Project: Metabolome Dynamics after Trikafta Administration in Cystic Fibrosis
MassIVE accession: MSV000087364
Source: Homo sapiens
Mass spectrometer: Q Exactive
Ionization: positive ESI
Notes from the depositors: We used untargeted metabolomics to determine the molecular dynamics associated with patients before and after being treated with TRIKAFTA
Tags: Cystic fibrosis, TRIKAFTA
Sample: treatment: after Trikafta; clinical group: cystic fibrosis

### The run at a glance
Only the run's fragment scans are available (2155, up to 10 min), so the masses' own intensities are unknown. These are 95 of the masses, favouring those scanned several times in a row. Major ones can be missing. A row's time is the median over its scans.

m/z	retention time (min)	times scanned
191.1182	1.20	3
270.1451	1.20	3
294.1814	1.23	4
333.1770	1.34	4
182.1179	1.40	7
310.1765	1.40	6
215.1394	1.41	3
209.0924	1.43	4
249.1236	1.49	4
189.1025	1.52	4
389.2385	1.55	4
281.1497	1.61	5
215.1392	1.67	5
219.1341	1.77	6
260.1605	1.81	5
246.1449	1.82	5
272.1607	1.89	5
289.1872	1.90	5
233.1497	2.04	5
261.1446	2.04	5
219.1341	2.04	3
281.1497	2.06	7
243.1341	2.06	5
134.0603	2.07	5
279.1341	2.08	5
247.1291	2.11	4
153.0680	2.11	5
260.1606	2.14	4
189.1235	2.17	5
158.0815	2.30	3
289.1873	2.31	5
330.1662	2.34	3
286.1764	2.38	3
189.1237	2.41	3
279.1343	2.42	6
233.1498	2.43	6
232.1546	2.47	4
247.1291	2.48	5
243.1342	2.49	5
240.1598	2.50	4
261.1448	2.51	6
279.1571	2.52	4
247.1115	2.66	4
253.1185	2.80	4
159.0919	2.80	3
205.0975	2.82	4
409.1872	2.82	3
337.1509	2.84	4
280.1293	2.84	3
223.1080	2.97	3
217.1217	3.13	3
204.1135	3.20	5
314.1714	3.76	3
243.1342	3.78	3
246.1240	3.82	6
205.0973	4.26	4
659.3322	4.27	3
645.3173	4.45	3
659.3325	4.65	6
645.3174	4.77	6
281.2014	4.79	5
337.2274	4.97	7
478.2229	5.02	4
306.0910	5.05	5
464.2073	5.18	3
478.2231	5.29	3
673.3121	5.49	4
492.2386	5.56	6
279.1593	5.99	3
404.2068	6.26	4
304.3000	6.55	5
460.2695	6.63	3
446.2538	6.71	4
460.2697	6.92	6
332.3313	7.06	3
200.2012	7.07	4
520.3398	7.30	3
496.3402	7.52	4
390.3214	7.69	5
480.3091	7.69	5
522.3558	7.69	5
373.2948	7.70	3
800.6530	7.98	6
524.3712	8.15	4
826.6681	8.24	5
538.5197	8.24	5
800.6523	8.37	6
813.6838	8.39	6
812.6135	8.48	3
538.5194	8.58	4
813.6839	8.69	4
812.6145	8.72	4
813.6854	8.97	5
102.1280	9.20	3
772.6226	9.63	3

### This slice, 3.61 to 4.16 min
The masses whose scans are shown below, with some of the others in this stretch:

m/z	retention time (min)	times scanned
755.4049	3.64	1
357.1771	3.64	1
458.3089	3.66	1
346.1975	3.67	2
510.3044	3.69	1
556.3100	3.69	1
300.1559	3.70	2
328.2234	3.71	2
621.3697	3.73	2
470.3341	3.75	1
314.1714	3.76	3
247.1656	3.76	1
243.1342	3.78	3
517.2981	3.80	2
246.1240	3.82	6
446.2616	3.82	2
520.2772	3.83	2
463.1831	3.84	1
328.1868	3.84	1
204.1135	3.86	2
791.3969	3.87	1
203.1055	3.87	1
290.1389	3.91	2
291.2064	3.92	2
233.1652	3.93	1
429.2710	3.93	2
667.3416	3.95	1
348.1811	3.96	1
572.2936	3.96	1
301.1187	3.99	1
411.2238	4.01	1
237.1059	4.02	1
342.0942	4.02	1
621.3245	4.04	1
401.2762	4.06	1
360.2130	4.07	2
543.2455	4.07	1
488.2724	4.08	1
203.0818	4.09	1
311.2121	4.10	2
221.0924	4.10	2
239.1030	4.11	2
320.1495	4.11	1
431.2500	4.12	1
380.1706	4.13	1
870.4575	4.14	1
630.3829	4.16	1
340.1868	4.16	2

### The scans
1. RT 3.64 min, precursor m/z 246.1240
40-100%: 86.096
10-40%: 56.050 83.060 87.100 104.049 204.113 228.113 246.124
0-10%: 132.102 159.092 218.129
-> Tentatively 4-Acetamidoantipyrine, CC(=O)Nc1c(C)n(C)n(-c2ccccc2)c1=O (C13H15N3O2, [M+H]+). (p = 0.60). Class: Azoles.
Peak assignments:
  246.124: precursor
  228.113: C13H14N3O+
  218.129: C12H16N3O+
  204.113: C11H14N3O+
  159.092: C10H11N2+
  104.049: C7H6N+
  86.096: C5H12N+
  83.060: C4H7N2+
  56.050: C3H6N+
Chance of each structure for C13H15N3O2 [M+H]+:
  4-Acetamidoantipyrine, CC(=O)Nc1c(C)n(C)n(-c2ccccc2)c1=O 0.60
  Cc1c(N(C)C=O)c(=O)n(-c2ccccc2)n1C 0.29
  not listed 0.11

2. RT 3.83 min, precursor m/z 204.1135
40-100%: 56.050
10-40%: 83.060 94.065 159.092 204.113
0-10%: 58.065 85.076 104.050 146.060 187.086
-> Putatively 4-Aminoantipyrine (C11H13N3O, [M+H]+): n1(-c2ccccc2)c(=O)c(N)c(C)n1C. Belongs to Azoles.
Peak assignments:
  204.113: precursor
  187.086: C11H11N2O+
  159.092: C10H11N2+
  146.060: C9H8NO+
  104.050: C7H6N+
  94.065: C6H8N+
  85.076: C4H9N2+
  83.060: C4H7N2+
  58.065: C3H8N+
  56.050: C3H6N+

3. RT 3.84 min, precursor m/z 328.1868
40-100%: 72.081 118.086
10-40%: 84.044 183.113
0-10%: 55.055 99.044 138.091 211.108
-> C15H26N3O5+; most likely C15H25N3O5 as [M+H]+. No structure assigned. (p = 0.93).
Peak assignments:
  211.108: C10H15N2O3+
  183.113: C9H15N2O2+
  138.091: C8H12NO+
  118.086: C5H12NO2+
  84.044: C4H6NO+
  72.081: C4H10N+
  55.055: C4H7+
Chance of each structure:
  CC(C)C(NC(=O)C(NC(=O)C1CCC(=O)N1)C(C)C)C(=O)O as [M+H]+ (in silico) 0.19
  Glu-Val-Val, CC(C)C(NC(=O)C(NC(=O)C(N)CCC(=O)O)C(C)C)C(=O)O as [M+H-H2O]+ 0.11
  not listed 0.70

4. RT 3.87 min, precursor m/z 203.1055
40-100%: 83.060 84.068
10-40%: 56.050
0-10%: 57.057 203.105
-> Low-mass fragments fit 83.060 C4H7N2+, 56.050 C3H6N+.

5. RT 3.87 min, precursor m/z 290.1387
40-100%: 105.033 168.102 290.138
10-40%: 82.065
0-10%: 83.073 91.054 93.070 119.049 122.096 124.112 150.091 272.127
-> Level 2: Benzoylecgonine | C16H19NO4 | [M+H]+ | C1CC2C(C(=O)O)C(OC(=O)c3ccccc3)CC1N2C. Class: Benzene and substituted derivatives.
Peak assignments:
  290.138: precursor
  272.127: C16H18NO3+
  168.102: C9H14NO2+
  150.091: C9H12NO+
  124.112: C8H14N+
  122.096: C8H12N+
  119.049: C8H7O+
  105.033: C7H5O+ benzoyl
  93.070: C7H9+
  91.054: C7H7+
  82.065: C5H8N+

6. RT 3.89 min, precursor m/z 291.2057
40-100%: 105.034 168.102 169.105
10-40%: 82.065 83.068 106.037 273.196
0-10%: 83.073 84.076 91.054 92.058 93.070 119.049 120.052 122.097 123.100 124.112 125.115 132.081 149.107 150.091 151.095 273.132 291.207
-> C17H27N2O2+; most likely C17H26N2O2 as [M+H]+. No structure assigned. A better scan would help confirm this. (p = 0.81).
Peak assignments:
  291.207: precursor
  273.196: C17H25N2O+
  168.102: C9H14NO2+
  150.091: C9H12NO+
  149.107: C9H13N2+
  132.081: C9H10N+
  122.097: C8H12N+
  119.049: C8H7O+
  105.034: C7H5O+
  93.070: C7H9+
  91.054: C7H7+
  82.065: C5H8N+

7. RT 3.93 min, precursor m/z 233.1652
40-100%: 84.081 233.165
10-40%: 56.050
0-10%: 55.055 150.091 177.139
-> Level 2: C14H20N2O | [M+H]+ | CCC(=O)N(c1ccccc1)C1CCNCC1.
Peak assignments:
  233.165: precursor
  177.139: C11H17N2+
  150.091: C9H12NO+
  84.081: C5H10N+ tetrahydropyridinium (piperidine type)
  56.050: C3H6N+
  55.055: C4H7+

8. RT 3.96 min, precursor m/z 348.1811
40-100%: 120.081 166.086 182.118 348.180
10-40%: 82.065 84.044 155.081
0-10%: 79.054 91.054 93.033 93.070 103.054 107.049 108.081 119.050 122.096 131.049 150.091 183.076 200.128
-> Ion formula C19H26NO5+; adduct and structure open. (p = 0.95).
Peak assignments:
  348.180: precursor
  200.128: C10H18NO3+
  182.118: C10H16NO2+
  166.086: C9H12NO2+
  150.091: C9H12NO+
  122.096: C8H12N+
  120.081: C8H10N+
  119.050: C8H7O+
  108.081: C7H10N+
  107.049: C7H7O+
  103.054: C8H7+
  91.054: C7H7+
  84.044: C4H6NO+
  82.065: C5H8N+
  79.054: C6H7+

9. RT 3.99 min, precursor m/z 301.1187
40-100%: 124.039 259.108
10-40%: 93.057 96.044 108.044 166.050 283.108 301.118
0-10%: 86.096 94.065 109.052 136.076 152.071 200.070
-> C16H17N2O4+; most likely C16H16N2O4 as [M+H]+. No structure assigned. (p = 0.99). Class: Benzene and substituted derivatives.
Peak assignments:
  301.118: precursor
  283.108: C16H15N2O3+
  259.108: C14H15N2O3+
  200.070: C12H10NO2+
  166.050: C8H8NO3+
  136.076: C8H10NO+
  124.039: C6H6NO2+
  108.044: C6H6NO+
  96.044: C5H6NO+
  94.065: C6H8N+
  93.057: C6H7N+•
Chance of each structure for C16H16N2O4 [M+H]+:
  N-[4-(5-acetamido-2-hydroxyphenoxy)phenyl]acetamide, CC(=O)Nc1ccc(Oc2cc(NC(C)=O)ccc2O)cc1 0.17
  N-[4-(4-acetamido-2-hydroxyphenoxy)phenyl]acetamide, CC(=O)Nc1ccc(Oc2ccc(NC(C)=O)cc2O)cc1 0.13
  CC(=O)Nc1ccc(Oc2ccc(NC(C)=O)c(O)c2)cc1 (in silico) 0.03
  not listed 0.67

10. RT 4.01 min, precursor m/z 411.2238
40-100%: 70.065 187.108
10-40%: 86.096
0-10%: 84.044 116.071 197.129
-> C19H31N4O6+; most likely C19H30N4O6 as [M+H]+. No structure assigned. (p = 0.98). Class: Polypeptides.
Peak assignments:
  197.129: C10H17N2O2+
  187.108: C8H15N2O3+
  116.071: C5H10NO2+
  86.096: C5H12N+
  84.044: C4H6NO+
  70.065: C4H8N+

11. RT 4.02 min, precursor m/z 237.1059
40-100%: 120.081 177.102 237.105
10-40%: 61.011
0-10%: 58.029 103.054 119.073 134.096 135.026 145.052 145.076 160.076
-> C12H17N2OS+; most likely C12H16N2OS as [M+H]+. No structure assigned. (p = 0.96).
Peak assignments:
  237.105: precursor
  177.102: C10H13N2O+
  160.076: C10H10NO+
  145.076: C9H9N2+
  135.026: C8H7S+
  134.096: C9H12N+
  120.081: C8H10N+
  103.054: C8H7+
  61.011: C2H5S+
  58.029: C2H4NO+
Chance of each structure for C12H16N2OS [M+H]+:
  COC1=NC(c2ccccc2)CN1CCS (in silico) 0.10
  not listed 0.90

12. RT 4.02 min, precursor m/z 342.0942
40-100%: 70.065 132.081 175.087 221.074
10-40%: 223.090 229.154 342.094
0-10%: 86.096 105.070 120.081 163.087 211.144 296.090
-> Candidate ion formulas, none certain: C14H20N3O3S2+ 0.88. If right, neutral C14H19N3O3S2, [M+H]+. Assuming C14H20N3O3S2+: assigned product ions: 223.090 C11H15N2OS+, 221.074 C11H13N2OS+, 175.087 C10H11N2O+, 163.087 C9H11N2O+, 132.081 C9H10N+, 120.081 C8H10N+, 105.070 C8H9+, 86.096 C5H12N+, 70.065 C4H8N+.

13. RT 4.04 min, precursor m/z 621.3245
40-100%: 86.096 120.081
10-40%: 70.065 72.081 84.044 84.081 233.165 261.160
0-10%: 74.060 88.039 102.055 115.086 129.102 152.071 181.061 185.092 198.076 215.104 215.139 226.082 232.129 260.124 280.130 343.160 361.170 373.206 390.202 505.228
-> C29H45N6O9+; most likely C29H44N6O9 as [M+H]+. No structure assigned. (p = 0.99). Class: Carboxylic acids and derivatives.
Peak assignments:
  505.228: C24H33N4O8+
  390.202: C20H28N3O5+
  261.160: C15H21N2O2+
  233.165: C14H21N2O+
  232.129: C9H18N3O4+
  226.082: C9H12N3O4+
  198.076: C9H12NO4+
  185.092: C8H13N2O3+
  152.071: C8H10NO2+
  129.102: C6H13N2O+
  120.081: C8H10N+
  115.086: C5H11N2O+
  102.055: C4H8NO2+
  88.039: C3H6NO2+
  86.096: C5H12N+
  84.081: C5H10N+
  84.044: C4H6NO+
  74.060: C3H8NO+
  72.081: C4H10N+
  70.065: C4H8N+
Chance of each structure for C29H44N6O9 [M+H]+:
  CC(C)CC(NC(=O)C(N)Cc1ccccc1)C(=O)NC(CCC(=O)O)C(=O)NC(CC(N)=O)C(=O)NC(C(=O)O)C(C)C (in silico) 0.17
  not listed 0.83

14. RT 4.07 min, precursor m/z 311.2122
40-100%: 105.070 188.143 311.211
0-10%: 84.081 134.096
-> Ion formula C20H27N2O+; adduct and structure open. (p = 1.00). Class: Piperidines.
Peak assignments:
  311.211: precursor
  188.143: C13H18N+
  134.096: C9H12N+
  105.070: C8H9+

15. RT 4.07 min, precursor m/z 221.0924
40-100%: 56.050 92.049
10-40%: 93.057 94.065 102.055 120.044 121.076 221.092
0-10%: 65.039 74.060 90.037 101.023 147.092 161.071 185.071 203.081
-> Ion formula C11H13N2O3+; adduct and structure open. (p = 1.00).
Peak assignments:
  221.092: precursor
  203.081: C11H11N2O2+
  185.071: C11H9N2O+
  161.071: C9H9N2O+
  147.092: C9H11N2+
  121.076: C7H9N2+
  120.044: C7H6NO+
  102.055: C4H8NO2+
  94.065: C6H8N+
  93.057: C6H7N+•
  92.049: C6H6N+
  74.060: C3H8NO+
  65.039: C5H5+
  56.050: C3H6N+

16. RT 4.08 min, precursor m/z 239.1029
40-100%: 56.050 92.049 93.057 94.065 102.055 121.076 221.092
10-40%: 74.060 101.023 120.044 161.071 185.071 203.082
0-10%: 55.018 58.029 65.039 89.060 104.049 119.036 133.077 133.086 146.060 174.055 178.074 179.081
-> C11H15N2O4+; most likely C11H14N2O4 as [M+H]+. No structure assigned. (p = 0.90).
Peak assignments:
  221.092: C11H13N2O3+
  203.082: C11H11N2O2+
  185.071: C11H9N2O+
  179.081: C9H11N2O2+
  161.071: C9H9N2O+
  121.076: C7H9N2+
  120.044: C7H6NO+
  104.049: C7H6N+
  102.055: C4H8NO2+
  101.023: C4H5O3+
  94.065: C6H8N+
  93.057: C6H7N+•
  92.049: C6H6N+
  89.060: C4H9O2+
  74.060: C3H8NO+
  65.039: C5H5+
  58.029: C2H4NO+
  56.050: C3H6N+
  55.018: C3H3O+
Chance of each structure for C11H14N2O4 [M+H]+:
  2-(hydroxymethyl)-5-(phenylhydrazinylidene)oxolane-3,4-diol, OCC1OC(=NNc2ccccc2)C(O)C1O 0.09
  O=C1C(O)C(O)C(O)CNN1c1ccccc1 (in silico) 0.04
  O=C(CO)C(O)C(O)C=NNc1ccccc1 (in silico) 0.03
  not listed 0.84

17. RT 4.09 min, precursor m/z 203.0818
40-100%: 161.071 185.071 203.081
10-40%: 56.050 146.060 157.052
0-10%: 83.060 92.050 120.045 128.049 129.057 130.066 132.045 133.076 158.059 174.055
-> Comes out with scan 16, and together they fit one molecule, C11H14N2O4, as [M+H]+ there and [M+H-2H2O]+ here. The ion is then C11H11N2O2+.
Peak assignments:
  203.081: precursor
  185.071: C11H9N2O+
  174.055: C10H8NO2+
  161.071: C9H9N2O+
  157.052: C10H7NO+•
  146.060: C9H8NO+
  133.076: C8H9N2+
  132.045: C8H6NO+
  130.066: C9H8N+
  128.049: C9H6N+
  83.060: C4H7N2+
  56.050: C3H6N+

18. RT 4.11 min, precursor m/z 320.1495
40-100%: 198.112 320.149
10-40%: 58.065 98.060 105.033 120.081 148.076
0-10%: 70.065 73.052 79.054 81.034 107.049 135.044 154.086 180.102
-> C17H22NO5+; most likely C17H21NO5 as [M+H]+. No structure assigned. (p = 0.98). Class: Benzene and substituted derivatives.
Peak assignments:
  320.149: precursor
  198.112: C10H16NO3+
  180.102: C10H14NO2+
  148.076: C9H10NO+
  135.044: C8H7O2+
  120.081: C8H10N+
  107.049: C7H7O+
  105.033: C7H5O+
  98.060: C5H8NO+
  81.034: C5H5O+
  79.054: C6H7+
  70.065: C4H8N+
  58.065: C3H8N+
Chance of each structure for C17H21NO5 [M+H]+:
  (-)Cocaine, COC(=O)C1C(O)CC2CC(C1OC(=O)c1ccccc1)N2C 0.07
  COC(=O)C1C(OC(=O)c2ccccc2)CC2CC(O)C1N2C (in silico) 0.07
  COC(=O)C1C2CCC(CC1(O)OC(=O)c1ccccc1)N2C 0.05
  COC(=O)C1C(OC(=O)c2ccccc2)C(O)C2CCC1N2C 0.04
  COC(=O)C1C(OC(=O)c2ccccc2)CC2C(O)CC1N2C (in silico) 0.04
  not listed 0.73

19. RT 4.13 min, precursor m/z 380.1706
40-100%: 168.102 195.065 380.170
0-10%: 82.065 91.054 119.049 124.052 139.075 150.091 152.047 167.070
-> C19H26NO7+; most likely C19H25NO7 as [M+H]+. No structure assigned. (p = 1.00). Class: Benzene and substituted derivatives.
Peak assignments:
  380.170: precursor
  195.065: C10H11O4+
  168.102: C9H14NO2+
  139.075: C8H11O2+
  119.049: C8H7O+
  91.054: C7H7+
  82.065: C5H8N+
Chance of each structure for C19H25NO7 [M+H]+:
  COc1cc(C(=O)OC2(C(=O)O)CC3CCC(C2)N3C)cc(OC)c1OC 0.25
  COc1cc(C(=O)OC2CC3CCC(C2C(=O)O)N3C)cc(OC)c1OC (in silico) 0.13
  not listed 0.62

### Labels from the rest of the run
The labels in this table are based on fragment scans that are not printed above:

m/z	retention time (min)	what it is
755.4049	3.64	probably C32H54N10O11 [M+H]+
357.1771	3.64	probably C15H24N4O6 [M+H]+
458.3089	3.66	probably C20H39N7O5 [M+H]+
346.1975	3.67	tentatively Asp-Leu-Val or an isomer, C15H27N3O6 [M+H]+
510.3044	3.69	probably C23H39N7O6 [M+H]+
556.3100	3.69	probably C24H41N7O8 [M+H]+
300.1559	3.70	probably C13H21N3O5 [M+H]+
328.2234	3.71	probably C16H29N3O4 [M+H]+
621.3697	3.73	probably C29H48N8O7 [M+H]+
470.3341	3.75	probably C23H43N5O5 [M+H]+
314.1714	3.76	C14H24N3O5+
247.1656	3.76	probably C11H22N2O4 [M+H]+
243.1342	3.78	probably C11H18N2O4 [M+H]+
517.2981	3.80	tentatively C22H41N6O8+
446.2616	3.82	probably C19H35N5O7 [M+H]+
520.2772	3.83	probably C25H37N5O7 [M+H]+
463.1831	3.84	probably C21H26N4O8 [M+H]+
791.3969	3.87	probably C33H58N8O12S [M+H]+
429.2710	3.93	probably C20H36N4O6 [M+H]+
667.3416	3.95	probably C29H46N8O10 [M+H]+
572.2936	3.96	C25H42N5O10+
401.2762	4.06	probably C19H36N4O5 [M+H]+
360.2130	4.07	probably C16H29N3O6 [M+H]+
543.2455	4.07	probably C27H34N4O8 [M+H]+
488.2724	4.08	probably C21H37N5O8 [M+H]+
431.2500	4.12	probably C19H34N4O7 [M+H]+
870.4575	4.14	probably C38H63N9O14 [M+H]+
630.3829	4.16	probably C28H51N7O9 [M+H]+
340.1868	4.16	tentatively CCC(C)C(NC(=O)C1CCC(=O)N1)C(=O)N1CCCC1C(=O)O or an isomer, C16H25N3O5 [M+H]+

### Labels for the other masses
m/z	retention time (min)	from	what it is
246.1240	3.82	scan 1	tentatively 4-Acetamidoantipyrine, C13H15N3O2 [M+H]+
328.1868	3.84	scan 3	probably C15H25N3O5 [M+H]+
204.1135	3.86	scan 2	putatively 4-Aminoantipyrine, C11H13N3O [M+H]+
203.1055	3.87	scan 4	unassigned
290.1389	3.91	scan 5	putatively Benzoylecgonine, C16H19NO4 [M+H]+
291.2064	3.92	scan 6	probably C17H26N2O2 [M+H]+
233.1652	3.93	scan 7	putatively CCC(=O)N(c1ccccc1)C1CCNCC1, C14H20N2O [M+H]+
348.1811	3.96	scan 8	C19H26NO5+
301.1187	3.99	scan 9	probably C16H16N2O4 [M+H]+
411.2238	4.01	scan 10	probably C19H30N4O6 [M+H]+
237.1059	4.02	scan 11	probably C12H16N2OS [M+H]+
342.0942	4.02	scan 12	unassigned
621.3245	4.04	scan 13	probably C29H44N6O9 [M+H]+
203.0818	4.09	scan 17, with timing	probably [M+H-2H2O]+ of the molecule that gives 239.1030 (C11H14N2O4)
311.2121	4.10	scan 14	C20H27N2O+
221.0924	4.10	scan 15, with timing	probably [M+H-H2O]+ of the molecule that gives 239.1030 (C11H14N2O4)
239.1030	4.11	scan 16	probably C11H14N2O4 [M+H]+
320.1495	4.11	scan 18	probably C17H21NO5 [M+H]+
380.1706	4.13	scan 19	probably C19H25NO7 [M+H]+

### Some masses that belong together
- At 4.11 min, 3 masses probably come from one molecule, C11H14N2O4: 239.1030 [M+H]+, 221.0924 [M+H-H2O]+ and 203.0818 [M+H-2H2O]+.